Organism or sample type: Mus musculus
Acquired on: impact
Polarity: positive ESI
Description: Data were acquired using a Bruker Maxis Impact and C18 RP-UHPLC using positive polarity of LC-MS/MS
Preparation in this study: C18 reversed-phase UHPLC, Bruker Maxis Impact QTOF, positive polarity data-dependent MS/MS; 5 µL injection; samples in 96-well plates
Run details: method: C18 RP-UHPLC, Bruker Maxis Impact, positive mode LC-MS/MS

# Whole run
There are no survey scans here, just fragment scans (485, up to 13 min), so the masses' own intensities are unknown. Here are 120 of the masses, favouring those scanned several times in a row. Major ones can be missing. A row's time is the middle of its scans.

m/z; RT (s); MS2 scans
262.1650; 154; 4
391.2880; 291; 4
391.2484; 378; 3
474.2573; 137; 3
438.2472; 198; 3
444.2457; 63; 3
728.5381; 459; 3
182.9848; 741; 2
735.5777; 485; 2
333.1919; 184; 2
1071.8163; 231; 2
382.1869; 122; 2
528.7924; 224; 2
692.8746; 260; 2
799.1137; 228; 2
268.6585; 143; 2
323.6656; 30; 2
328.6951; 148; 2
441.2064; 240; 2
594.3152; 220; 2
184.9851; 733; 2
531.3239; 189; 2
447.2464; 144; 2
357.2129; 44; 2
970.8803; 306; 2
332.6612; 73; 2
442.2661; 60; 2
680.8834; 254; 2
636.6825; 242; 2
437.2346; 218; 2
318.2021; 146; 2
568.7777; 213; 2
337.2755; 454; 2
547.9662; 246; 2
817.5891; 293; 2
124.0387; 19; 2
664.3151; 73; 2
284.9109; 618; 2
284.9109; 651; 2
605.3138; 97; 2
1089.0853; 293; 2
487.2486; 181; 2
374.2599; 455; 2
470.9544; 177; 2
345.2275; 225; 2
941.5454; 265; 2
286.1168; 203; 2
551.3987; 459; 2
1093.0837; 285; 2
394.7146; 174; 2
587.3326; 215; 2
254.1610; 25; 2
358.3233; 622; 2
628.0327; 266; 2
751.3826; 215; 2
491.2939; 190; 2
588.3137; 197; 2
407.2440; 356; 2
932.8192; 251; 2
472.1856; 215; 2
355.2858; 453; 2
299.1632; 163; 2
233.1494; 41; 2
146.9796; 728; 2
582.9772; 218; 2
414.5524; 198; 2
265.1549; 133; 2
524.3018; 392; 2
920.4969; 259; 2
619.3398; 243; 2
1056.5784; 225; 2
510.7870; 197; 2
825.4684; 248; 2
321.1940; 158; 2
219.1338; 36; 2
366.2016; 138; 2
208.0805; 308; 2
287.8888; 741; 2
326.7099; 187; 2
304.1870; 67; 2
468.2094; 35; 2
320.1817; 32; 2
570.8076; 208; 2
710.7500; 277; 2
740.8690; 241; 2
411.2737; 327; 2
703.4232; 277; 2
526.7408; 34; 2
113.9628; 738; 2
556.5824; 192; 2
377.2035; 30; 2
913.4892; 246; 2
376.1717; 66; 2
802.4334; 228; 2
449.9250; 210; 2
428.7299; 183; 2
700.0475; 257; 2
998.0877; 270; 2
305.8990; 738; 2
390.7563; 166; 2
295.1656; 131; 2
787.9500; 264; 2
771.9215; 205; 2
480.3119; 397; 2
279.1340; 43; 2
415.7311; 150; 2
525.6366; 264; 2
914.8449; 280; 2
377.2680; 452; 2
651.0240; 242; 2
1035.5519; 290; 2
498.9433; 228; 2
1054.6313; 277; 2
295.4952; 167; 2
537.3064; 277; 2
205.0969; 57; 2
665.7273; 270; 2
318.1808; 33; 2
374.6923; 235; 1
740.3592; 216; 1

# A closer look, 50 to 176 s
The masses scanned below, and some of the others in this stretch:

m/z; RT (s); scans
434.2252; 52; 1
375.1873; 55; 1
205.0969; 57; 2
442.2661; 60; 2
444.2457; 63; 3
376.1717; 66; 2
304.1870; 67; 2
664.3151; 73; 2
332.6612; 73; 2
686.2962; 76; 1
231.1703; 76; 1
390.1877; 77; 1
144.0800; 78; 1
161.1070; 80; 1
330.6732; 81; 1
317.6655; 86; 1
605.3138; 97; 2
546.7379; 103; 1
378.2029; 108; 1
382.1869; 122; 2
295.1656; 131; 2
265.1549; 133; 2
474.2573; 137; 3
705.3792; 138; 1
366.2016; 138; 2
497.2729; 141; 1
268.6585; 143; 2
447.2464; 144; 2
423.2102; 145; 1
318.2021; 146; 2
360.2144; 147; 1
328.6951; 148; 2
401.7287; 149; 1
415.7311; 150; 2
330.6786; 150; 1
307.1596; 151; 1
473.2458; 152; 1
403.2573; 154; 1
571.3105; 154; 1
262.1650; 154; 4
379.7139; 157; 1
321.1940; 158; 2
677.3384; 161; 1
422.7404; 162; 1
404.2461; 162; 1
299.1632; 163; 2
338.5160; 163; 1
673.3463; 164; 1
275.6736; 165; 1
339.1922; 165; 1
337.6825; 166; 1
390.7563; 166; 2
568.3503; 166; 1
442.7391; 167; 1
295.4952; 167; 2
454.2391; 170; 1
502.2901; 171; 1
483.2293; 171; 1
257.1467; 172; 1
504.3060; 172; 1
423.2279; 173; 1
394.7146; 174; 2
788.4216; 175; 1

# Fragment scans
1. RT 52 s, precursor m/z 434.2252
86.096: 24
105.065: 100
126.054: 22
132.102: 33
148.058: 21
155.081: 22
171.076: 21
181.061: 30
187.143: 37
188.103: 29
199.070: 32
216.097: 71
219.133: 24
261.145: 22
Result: C17H32N5O8+; most likely C17H31N5O8 as [M+H]+. No structure assigned. Likely class: Polypeptides.
Assigned peaks: 86.096 = C5H12N+; 126.054 = C6H8NO2+; 132.102 = C6H14NO2+; 155.081 = C7H11N2O2+; 171.076 = C7H11N2O3+; 181.061 = C8H9N2O3+; 187.143 = C9H19N2O2+; 188.103 = C7H14N3O3+; 216.097 = C8H14N3O4+; 219.133 = C9H19N2O4+; 261.145 = C11H21N2O5+ (loss of C6H11N3O3)

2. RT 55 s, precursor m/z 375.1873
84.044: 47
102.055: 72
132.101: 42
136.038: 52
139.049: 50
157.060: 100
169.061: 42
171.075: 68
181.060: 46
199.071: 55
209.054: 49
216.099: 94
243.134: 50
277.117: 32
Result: C15H27N4O7+; most likely C15H26N4O7 as [M+H]+. No structure assigned.
Structure candidates for C15H26N4O7 [M+H]+, most likely first: Asn-Glu-Leu, CC(C)CC(NC(=O)C(CCC(=O)O)NC(=O)C(N)CC(N)=O)C(=O)O 0.13; Asn-Glu-Ile, CCC(C)C(NC(=O)C(CCC(=O)O)NC(=O)C(N)CC(N)=O)C(=O)O 0.09; none of these 0.78
Assigned peaks: 84.044 = C4H6NO+; 102.055 = C4H8NO2+; 136.038 = C7H6NO2+; 139.049 = C6H7N2O2+; 157.060 = C6H9N2O3+; 169.061 = C7H9N2O3+; 171.075 = C7H11N2O3+; 181.060 = C8H9N2O3+ (loss of C7H18N2O4); 199.071 = C8H11N2O4+ (loss of C7H16N2O3); 243.134 = C11H19N2O4+ (loss of C4H8N2O3)

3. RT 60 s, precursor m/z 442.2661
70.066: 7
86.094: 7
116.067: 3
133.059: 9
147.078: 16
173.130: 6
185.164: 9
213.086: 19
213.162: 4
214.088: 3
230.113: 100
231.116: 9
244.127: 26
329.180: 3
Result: C20H36N5O6+; most likely C20H35N5O6 as [M+H]+. No structure assigned.
Structure candidates for C20H35N5O6 [M+H]+, most likely first: CCC(C)C(N)C(=O)NC(C(=O)N1CCCC1C(=O)NC(CC(N)=O)C(=O)O)C(C)C (in silico) 0.08; CC(C)CC(N)C(=O)NC(C(=O)N1CCCC1C(=O)NC(CC(N)=O)C(=O)O)C(C)C (in silico) 0.04; none of these 0.88
Assigned peaks: 70.066 = C4H8N+; 147.078 = C5H11N2O3+; 173.130 = C8H17N2O2+; 185.164 = C10H21N2O+; 213.086 = C9H13N2O4+; 230.113 = C9H16N3O4+

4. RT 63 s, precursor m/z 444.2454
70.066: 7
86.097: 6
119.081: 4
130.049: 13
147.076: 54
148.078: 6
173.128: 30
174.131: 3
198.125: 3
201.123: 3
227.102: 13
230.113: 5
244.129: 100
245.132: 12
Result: C19H34N5O7+; most likely C19H33N5O7 as [M+H]+. No structure assigned.
Structure candidates for C19H33N5O7 [M+H]+, most likely first: CCC(C)C(NC(=O)C(N)CO)C(=O)N1CCCC1C(=O)NC(CCC(N)=O)C(=O)O (in silico) 0.13; CC(C)CC(NC(=O)C(N)CO)C(=O)N1CCCC1C(=O)NC(CCC(N)=O)C(=O)O (in silico) 0.06; none of these 0.81
Assigned peaks: 70.066 = C4H8N+; 86.097 = C5H12N+; 130.049 = C5H8NO3+; 147.076 = C5H11N2O3+; 173.128 = C8H17N2O2+; 227.102 = C10H15N2O4+; 230.113 = C9H16N3O4+; 244.129 = C10H18N3O4+

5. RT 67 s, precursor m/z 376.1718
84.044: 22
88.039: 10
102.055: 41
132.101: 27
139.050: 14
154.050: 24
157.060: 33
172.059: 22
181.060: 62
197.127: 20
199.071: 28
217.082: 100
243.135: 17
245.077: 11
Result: C15H26N3O8+; most likely C15H25N3O8 as [M+H]+. No structure assigned. Likely class: Polypeptides.
Structure candidates for C15H25N3O8 [M+H]+, most likely first: Asp-Glu-Leu, CC(C)CC(NC(=O)C(CCC(=O)O)NC(=O)C(N)CC(=O)O)C(=O)O 0.10; Asp-Glu-Ile, CCC(C)C(NC(=O)C(CCC(=O)O)NC(=O)C(N)CC(=O)O)C(=O)O 0.07; Glu-Asp-Ile, CCC(C)C(NC(=O)C(CC(=O)O)NC(=O)C(N)CCC(=O)O)C(=O)O 0.04; none of these 0.79
Assigned peaks: 84.044 = C4H6NO+; 88.039 = C3H6NO2+; 102.055 = C4H8NO2+; 132.101 = C6H14NO2+; 139.050 = C6H7N2O2+; 154.050 = C7H8NO3+; 157.060 = C6H9N2O3+; 172.059 = C7H10NO4+; 181.060 = C8H9N2O3+ (loss of C7H17NO5); 197.127 = C10H17N2O2+ (loss of C5H9NO6); 199.071 = C8H11N2O4+ (loss of C7H15NO4); 217.082 = C8H13N2O5+ (loss of C7H13NO3); 243.135 = C11H19N2O4+ (loss of C4H7NO4); 245.077 = C9H13N2O6+ (loss of C6H13NO2)

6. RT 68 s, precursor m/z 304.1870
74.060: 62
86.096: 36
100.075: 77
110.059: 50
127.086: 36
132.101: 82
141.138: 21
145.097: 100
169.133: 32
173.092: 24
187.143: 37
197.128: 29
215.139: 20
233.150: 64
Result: C13H26N3O5+; most likely C13H25N3O5 as [M+H]+. No structure assigned. This scan alone may not settle the call.
Structure candidates for C13H25N3O5 [M+H]+, most likely first: Ala-Thr-Leu, CC(C)CC(NC(=O)C(NC(=O)C(C)N)C(C)O)C(=O)O 0.14; Ala-Thr-Ile, CCC(C)C(NC(=O)C(NC(=O)C(C)N)C(C)O)C(=O)O 0.05; none of these 0.81
Assigned peaks: 74.060 = C3H8NO+; 86.096 = C5H12N+; 100.075 = C5H10NO+; 110.059 = C6H8NO+ (loss of C7H18N2O4); 127.086 = C6H11N2O+ (loss of C7H15NO4); 132.101 = C6H14NO2+ (loss of C7H12N2O3); 141.138 = C8H17N2+ (loss of C5H9NO5); 145.097 = C6H13N2O2+ (loss of C7H13NO3); 169.133 = C9H17N2O+ (loss of C4H9NO4); 173.092 = C7H13N2O3+ (loss of C6H13NO2); 187.143 = C9H19N2O2+ (loss of C4H7NO3); 197.128 = C10H17N2O2+ (loss of C3H9NO3); 215.139 = C10H19N2O3+ (loss of C3H7NO2); 233.150 = C10H21N2O4+ (loss of C3H5NO)

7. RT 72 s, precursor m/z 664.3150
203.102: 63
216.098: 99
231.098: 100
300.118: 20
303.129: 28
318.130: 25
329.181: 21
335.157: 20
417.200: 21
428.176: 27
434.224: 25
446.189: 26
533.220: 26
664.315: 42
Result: C26H46N7O13+; most likely C26H45N7O13 as [M+H]+. No structure assigned. Likely class: Carboxylic acids and derivatives.
Structure candidates for C26H45N7O13 [M+H]+, most likely first: CC(C)CC(NC(=O)C(CO)NC(=O)C(CCC(N)=O)NC(=O)C(CO)NC(=O)C(CCC(=O)O)NC(=O)C(N)C(C)O)C(=O)O (in silico) 0.13; none of these 0.87

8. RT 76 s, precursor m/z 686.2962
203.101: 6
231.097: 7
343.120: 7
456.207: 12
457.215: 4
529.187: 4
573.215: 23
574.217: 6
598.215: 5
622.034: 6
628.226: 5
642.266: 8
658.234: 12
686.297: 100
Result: Appears at about the same time as scan 7, and the two masses fit one molecule, C26H45N7O13, as [M+H]+ there and [M+Na]+ here. That would make the ion C26H45N7NaO13+.
Assigned peaks: 598.215 = C24H37N3NaO13+ (loss of C2H8N4); 686.297 = C26H45N7NaO13+ precursor

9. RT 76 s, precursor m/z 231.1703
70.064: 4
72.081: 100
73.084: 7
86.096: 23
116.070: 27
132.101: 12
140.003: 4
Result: C11H23N2O3+; most likely C11H22N2O3 as [M+H]+. No structure assigned. Likely class: Carboxylic acids and derivatives.
Assigned peaks: 70.064 = C4H8N+ (loss of C7H15NO3); 72.081 = C4H10N+ (loss of C7H13NO3); 86.096 = C5H12N+ (loss of C6H11NO3); 116.070 = C5H10NO2+ (loss of C6H13NO); 132.101 = C6H14NO2+ (loss of C5H9NO)

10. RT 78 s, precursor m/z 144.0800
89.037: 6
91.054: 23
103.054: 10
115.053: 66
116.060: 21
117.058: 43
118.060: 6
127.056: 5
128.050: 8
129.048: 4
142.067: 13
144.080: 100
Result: Composition C10H10N+; not identified further. Likely class: Indoles and derivatives.
Assigned peaks: 89.037 = C7H5+ (loss of C3H5N); 91.054 = C7H7+ (loss of C3H3N); 103.054 = C8H7+ (loss of C2H3N); 115.053 = C9H7+ (loss of CH3N); 127.056 = C10H7+ (loss of NH3); 128.050 = C9H6N+ (loss of CH4); 144.080 = C10H10N+ precursor

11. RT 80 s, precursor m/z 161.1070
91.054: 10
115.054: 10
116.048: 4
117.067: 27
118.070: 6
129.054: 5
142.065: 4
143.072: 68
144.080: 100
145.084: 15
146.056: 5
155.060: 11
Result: Likely Tryptamine, NCCc1c[nH]c2ccccc12 (C10H12N2, [M+H]+). Likely class: Indoles and derivatives. This scan alone may not settle the call.
Structure candidates for C10H12N2 [M+H]+, most likely first: Tryptamine, NCCc1c[nH]c2ccccc12 0.74; none of these 0.26
Assigned peaks: 91.054 = C7H7+ (loss of C3H6N2); 115.054 = C9H7+ (loss of CH6N2); 144.080 = C10H10N+ (loss of NH3)

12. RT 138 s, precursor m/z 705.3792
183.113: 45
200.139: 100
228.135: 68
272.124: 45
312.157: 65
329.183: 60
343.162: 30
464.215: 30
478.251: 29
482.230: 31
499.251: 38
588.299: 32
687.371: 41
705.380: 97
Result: C29H53N8O12+; most likely C29H52N8O12 as [M+H]+. No structure assigned.
Assigned peaks: 183.113 = C9H15N2O2+; 200.139 = C9H18N3O2+; 228.135 = C10H18N3O3+; 687.371 = C29H51N8O11+ (loss of H2O); 705.380 = C29H53N8O12+ precursor

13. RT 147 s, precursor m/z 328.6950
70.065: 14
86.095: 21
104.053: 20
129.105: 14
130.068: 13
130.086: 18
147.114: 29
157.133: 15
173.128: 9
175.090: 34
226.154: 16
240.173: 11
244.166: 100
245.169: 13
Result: Low-mass fragments fit 86.095 C5H12N+, 70.065 C4H8N+. Often a marker: 86.095 (leucine or isoleucine immonium); isomers are possible.

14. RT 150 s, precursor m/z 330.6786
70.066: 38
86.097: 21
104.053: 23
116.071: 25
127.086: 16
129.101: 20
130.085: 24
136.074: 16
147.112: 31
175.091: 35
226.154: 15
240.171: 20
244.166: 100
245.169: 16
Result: Low-mass fragments fit 116.071 C5H10NO2+, 86.097 C5H12N+, 70.066 C4H8N+. Often a marker: 86.097 (leucine or isoleucine immonium), 70.066 (proline immonium); isomers are possible.

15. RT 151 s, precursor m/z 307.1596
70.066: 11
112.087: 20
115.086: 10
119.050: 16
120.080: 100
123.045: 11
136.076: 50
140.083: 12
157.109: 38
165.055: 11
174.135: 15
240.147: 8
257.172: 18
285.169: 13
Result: Low-mass fragments fit 115.086 C5H11N2O+, 70.066 C4H8N+.

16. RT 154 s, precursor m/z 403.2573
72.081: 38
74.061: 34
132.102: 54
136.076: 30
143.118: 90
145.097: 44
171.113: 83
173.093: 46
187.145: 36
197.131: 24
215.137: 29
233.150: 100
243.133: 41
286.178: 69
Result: C18H35N4O6+; most likely C18H34N4O6 as [M+H]+. No structure assigned.
Assigned peaks: 72.081 = C4H10N+; 74.061 = C3H8NO+; 132.102 = C6H14NO2+; 136.076 = C8H10NO+; 143.118 = C7H15N2O+; 145.097 = C6H13N2O2+; 171.113 = C8H15N2O2+; 173.093 = C7H13N2O3+; 187.145 = C9H19N2O2+; 197.131 = C15H17+; 215.137 = C10H19N2O3+ (loss of C8H16N2O3); 233.150 = C10H21N2O4+ (loss of C8H14N2O2); 243.133 = C11H19N2O4+ (loss of C7H16N2O2); 286.178 = C13H24N3O4+ (loss of C5H11NO2)

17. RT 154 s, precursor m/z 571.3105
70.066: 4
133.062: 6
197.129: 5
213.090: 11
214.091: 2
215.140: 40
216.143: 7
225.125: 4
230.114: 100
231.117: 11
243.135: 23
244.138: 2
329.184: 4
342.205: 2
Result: C25H43N6O9+; most likely C25H42N6O9 as [M+H]+. No structure assigned. Likely class: Polypeptides.
Structure candidates for C25H42N6O9 [M+H]+, most likely first: CCC(C)C(NC(=O)C(N)CCC(=O)O)C(=O)NC(C(=O)N1CCCC1C(=O)NC(CC(N)=O)C(=O)O)C(C)C 0.49; none of these 0.51
Assigned peaks: 133.062 = C4H9N2O3+; 197.129 = C10H17N2O2+; 215.140 = C10H19N2O3+; 230.114 = C9H16N3O4+

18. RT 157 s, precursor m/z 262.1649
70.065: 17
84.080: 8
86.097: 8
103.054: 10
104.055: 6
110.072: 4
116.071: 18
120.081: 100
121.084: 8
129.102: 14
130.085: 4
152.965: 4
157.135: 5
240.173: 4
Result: Tentative formulas, best first: C12H24NO5+ 0.20; C16H24NS+ 0.15. Low-mass fragments fit 116.071 C5H10NO2+, 86.097 C5H12N+, 84.080 C5H10N+, 70.065 C4H8N+. Often a marker: 70.065 (proline immonium); isomers are possible.

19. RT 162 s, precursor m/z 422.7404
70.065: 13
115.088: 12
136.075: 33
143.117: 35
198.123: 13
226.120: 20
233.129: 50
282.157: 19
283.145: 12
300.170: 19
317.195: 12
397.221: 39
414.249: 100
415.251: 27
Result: Low-mass fragments fit 115.088 C5H11N2O+, 70.065 C4H8N+.

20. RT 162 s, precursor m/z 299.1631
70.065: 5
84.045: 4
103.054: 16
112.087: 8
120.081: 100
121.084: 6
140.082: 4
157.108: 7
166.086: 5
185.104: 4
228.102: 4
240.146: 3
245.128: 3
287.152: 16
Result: No annotation.

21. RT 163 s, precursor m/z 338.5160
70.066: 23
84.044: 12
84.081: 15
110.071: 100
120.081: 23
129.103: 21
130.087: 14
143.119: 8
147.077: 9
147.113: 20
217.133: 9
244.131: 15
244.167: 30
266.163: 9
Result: Low-mass fragments fit 84.081 C5H10N+, 70.066 C4H8N+. Often a marker: 84.081 (lysine or pipecolate immonium), 70.066 (proline immonium); isomers are possible.

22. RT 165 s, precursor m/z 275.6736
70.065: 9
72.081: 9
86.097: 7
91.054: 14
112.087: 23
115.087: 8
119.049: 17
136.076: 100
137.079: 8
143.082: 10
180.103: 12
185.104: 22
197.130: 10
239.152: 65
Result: Low-mass fragments fit 72.081 C4H10N+, 70.065 C4H8N+.

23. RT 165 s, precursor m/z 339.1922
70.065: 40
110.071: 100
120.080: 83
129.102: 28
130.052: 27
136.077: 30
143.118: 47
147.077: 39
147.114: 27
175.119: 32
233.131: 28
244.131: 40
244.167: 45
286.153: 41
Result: Tentative formulas, best first: C17H27N2O5+ 0.17. Low-mass fragments fit 70.065 C4H8N+. Often a marker: 70.065 (proline immonium); isomers are possible.

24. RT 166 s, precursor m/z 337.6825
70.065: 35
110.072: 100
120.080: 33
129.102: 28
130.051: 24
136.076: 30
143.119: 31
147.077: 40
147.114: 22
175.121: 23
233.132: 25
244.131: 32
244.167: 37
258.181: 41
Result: Low-mass fragments fit 70.065 C4H8N+. Often a marker: 70.065 (proline immonium); isomers are possible.

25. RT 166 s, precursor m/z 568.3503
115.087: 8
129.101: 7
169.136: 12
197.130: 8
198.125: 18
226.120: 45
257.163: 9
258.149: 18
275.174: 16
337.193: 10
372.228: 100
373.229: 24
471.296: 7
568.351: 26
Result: [M+H]+ of C26H45N7O7; a weak lead is CC(C)C(NC(=O)C1CCCN1)C(=O)N1CCCC1C(=O)NC(CCC(N)=O)C(=O)NC(CCCCN)C(=O)O or something close to it. Likely class: Polypeptides. This scan alone may not settle the call.
Assigned peaks: 115.087 = C5H11N2O+; 197.130 = C10H17N2O2+; 471.296 = C21H39N6O6+ (loss of C5H7NO); 568.351 = C26H46N7O7+ precursor

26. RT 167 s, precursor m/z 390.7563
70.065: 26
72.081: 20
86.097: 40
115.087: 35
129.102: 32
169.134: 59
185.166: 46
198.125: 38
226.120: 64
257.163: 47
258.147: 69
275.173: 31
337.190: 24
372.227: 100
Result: Low-mass fragments fit 115.087 C5H11N2O+, 86.097 C5H12N+, 72.081 C4H10N+, 70.065 C4H8N+. Often a marker: 86.097 (leucine or isoleucine immonium), 70.065 (proline immonium); isomers are possible.

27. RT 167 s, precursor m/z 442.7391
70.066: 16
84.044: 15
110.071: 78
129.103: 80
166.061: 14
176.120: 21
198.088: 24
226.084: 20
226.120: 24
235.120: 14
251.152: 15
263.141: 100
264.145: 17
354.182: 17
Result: Low-mass fragments fit 70.066 C4H8N+. Often a marker: 70.066 (proline immonium); isomers are possible.

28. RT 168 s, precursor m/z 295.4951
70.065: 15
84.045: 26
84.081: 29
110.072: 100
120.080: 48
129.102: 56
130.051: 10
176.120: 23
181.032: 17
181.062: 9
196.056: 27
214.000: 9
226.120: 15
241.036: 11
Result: Low-mass fragments fit 84.081 C5H10N+, 70.065 C4H8N+. Often a marker: 84.081 (lysine or pipecolate immonium), 70.065 (proline immonium); isomers are possible.

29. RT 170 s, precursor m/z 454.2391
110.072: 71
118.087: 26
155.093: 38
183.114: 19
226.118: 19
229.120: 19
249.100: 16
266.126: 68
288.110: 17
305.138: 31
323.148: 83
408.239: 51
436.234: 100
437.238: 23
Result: Low-mass fragments fit 118.087 C5H12NO2+.

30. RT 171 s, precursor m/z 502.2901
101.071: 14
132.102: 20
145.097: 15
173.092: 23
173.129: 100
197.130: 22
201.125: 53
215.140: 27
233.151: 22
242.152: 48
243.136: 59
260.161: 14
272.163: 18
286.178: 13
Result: Tentative composition C22H40N5O8+. This scan alone may not settle the call.
Assigned peaks: 101.071 = C4H9N2O+; 132.102 = C6H14NO2+; 145.097 = C6H13N2O2+; 173.092 = C7H13N2O3+; 173.129 = C8H17N2O2+; 197.130 = C10H17N2O2+; 201.125 = C9H17N2O3+; 215.140 = C10H19N2O3+; 286.178 = C13H24N3O4+

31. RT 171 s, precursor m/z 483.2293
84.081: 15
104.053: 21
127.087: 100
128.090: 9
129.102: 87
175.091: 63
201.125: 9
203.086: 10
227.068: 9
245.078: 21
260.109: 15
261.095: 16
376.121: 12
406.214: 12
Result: Low-mass fragments fit 84.081 C5H10N+.

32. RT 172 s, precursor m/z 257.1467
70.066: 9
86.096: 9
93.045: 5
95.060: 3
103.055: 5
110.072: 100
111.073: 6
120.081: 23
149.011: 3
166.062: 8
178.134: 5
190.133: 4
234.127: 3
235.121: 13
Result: Low-mass fragments fit 86.096 C5H12N+, 70.066 C4H8N+.

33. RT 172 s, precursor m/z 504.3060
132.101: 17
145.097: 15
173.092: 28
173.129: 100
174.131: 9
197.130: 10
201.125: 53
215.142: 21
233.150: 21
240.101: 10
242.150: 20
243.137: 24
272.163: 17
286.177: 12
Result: C22H42N5O8+; most likely C22H41N5O8 as [M+H]+. No structure assigned. Likely class: Carboxylic acids and derivatives.
Assigned peaks: 132.101 = C6H14NO2+; 145.097 = C6H13N2O2+; 173.092 = C7H13N2O3+; 173.129 = C8H17N2O2+; 197.130 = C10H17N2O2+; 201.125 = C9H17N2O3+; 233.150 = C10H21N2O4+; 240.101 = C15H14NO2+; 242.150 = C11H20N3O3+; 243.137 = C16H19O2+; 286.177 = C13H24N3O4+

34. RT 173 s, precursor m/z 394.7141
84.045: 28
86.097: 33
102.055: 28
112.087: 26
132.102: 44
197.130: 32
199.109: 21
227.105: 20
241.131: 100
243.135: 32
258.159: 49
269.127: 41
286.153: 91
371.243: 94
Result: Low-mass fragments fit 102.055 C4H8NO2+, 86.097 C5H12N+. Often a marker: 86.097 (leucine or isoleucine immonium); isomers are possible.

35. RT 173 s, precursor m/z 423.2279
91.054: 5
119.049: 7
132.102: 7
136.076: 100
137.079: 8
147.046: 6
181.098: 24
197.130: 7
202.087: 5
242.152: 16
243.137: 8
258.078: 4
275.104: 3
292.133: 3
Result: Tentative composition C20H31N4O6+. This scan alone may not settle the call.
Structure candidates for C20H30N4O6 [M+H]+, most likely first: NCCCCN(CCCN)C(=O)C(Cc1ccc(O)cc1)NC(=O)C1OC1C(=O)O 0.10; Tyr-Gln-Leu, CC(C)CC(NC(=O)C(CCC(N)=O)NC(=O)C(N)Cc1ccc(O)cc1)C(=O)O 0.07; Gln-Tyr-Ile, CCC(C)C(NC(=O)C(Cc1ccc(O)cc1)NC(=O)C(N)CCC(N)=O)C(=O)O 0.03; none of these 0.80
Assigned peaks: 91.054 = C7H7+; 119.049 = C8H7O+; 132.102 = C6H14NO2+; 136.076 = C8H10NO+; 147.046 = C9H7O2+; 181.098 = C9H13N2O2+; 197.130 = C10H17N2O2+; 202.087 = C12H12NO2+

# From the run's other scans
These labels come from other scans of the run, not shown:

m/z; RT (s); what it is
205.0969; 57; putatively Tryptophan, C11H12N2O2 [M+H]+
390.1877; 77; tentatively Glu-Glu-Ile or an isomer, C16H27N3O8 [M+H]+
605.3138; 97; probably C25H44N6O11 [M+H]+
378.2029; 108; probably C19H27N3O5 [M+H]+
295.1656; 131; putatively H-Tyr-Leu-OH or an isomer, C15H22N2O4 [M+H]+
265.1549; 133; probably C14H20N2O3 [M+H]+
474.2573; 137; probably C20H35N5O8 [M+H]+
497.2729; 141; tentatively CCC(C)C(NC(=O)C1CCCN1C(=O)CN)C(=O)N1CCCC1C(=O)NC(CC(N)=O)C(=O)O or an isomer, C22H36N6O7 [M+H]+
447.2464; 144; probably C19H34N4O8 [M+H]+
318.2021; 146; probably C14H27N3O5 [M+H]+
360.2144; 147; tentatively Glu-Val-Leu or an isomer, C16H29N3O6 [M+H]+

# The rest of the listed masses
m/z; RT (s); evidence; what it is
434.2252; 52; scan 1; probably C17H31N5O8 [M+H]+
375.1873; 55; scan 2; probably C15H26N4O7 [M+H]+
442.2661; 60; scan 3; probably C20H35N5O6 [M+H]+
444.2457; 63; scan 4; probably C19H33N5O7 [M+H]+
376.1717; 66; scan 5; probably C15H25N3O8 [M+H]+
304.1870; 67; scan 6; probably C13H25N3O5 [M+H]+
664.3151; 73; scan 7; probably C26H45N7O13 [M+H]+
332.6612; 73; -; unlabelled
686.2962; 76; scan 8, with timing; probably [M+Na]+ of the molecule that gives 664.3151 (C26H45N7O13)
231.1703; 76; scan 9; probably C11H22N2O3 [M+H]+
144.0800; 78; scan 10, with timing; probably [M+H-NH3]+ of the molecule that gives 161.1070 (likely Tryptamine)
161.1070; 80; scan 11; likely Tryptamine, C10H12N2 [M+H]+
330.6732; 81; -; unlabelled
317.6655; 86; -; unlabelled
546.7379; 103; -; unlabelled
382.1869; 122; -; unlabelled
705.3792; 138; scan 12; probably C29H52N8O12 [M+H]+
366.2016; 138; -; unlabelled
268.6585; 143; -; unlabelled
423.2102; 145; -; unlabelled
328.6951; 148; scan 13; unlabelled
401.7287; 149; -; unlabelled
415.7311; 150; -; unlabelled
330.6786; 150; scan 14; unlabelled
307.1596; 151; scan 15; unlabelled
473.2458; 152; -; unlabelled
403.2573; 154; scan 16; probably C18H34N4O6 [M+H]+
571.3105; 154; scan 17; probably C25H42N6O9 [M+H]+
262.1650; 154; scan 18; unlabelled
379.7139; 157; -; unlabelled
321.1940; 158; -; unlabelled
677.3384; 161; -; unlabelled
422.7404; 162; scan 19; unlabelled
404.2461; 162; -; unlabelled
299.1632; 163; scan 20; unlabelled
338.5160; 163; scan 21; unlabelled
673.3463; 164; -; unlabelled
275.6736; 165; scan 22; unlabelled
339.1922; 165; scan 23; unlabelled
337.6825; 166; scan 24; unlabelled
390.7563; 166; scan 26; unlabelled
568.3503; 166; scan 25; tentatively CC(C)C(NC(=O)C1CCCN1)C(=O)N1CCCC1C(=O)NC(CCC(N)=O)C(=O)NC(CCCCN)C(=O)O or an isomer, C26H45N7O7 [M+H]+
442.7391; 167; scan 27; unlabelled
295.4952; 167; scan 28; unlabelled
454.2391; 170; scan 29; unlabelled
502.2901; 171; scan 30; tentatively C22H40N5O8+
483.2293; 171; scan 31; unlabelled
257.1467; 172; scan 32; unlabelled
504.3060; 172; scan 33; probably C22H41N5O8 [M+H]+
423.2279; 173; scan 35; tentatively C20H31N4O6+
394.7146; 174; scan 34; unlabelled
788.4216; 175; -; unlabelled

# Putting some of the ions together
- At 73 s, 2 masses probably come from one molecule, C26H45N7O13: 664.3151 [M+H]+ and 686.2962 [M+Na]+.
- At 80 s, 2 masses probably come from one molecule, likely Tryptamine (C10H12N2): 161.1070 [M+H]+ and 144.0800 [M+H-NH3]+.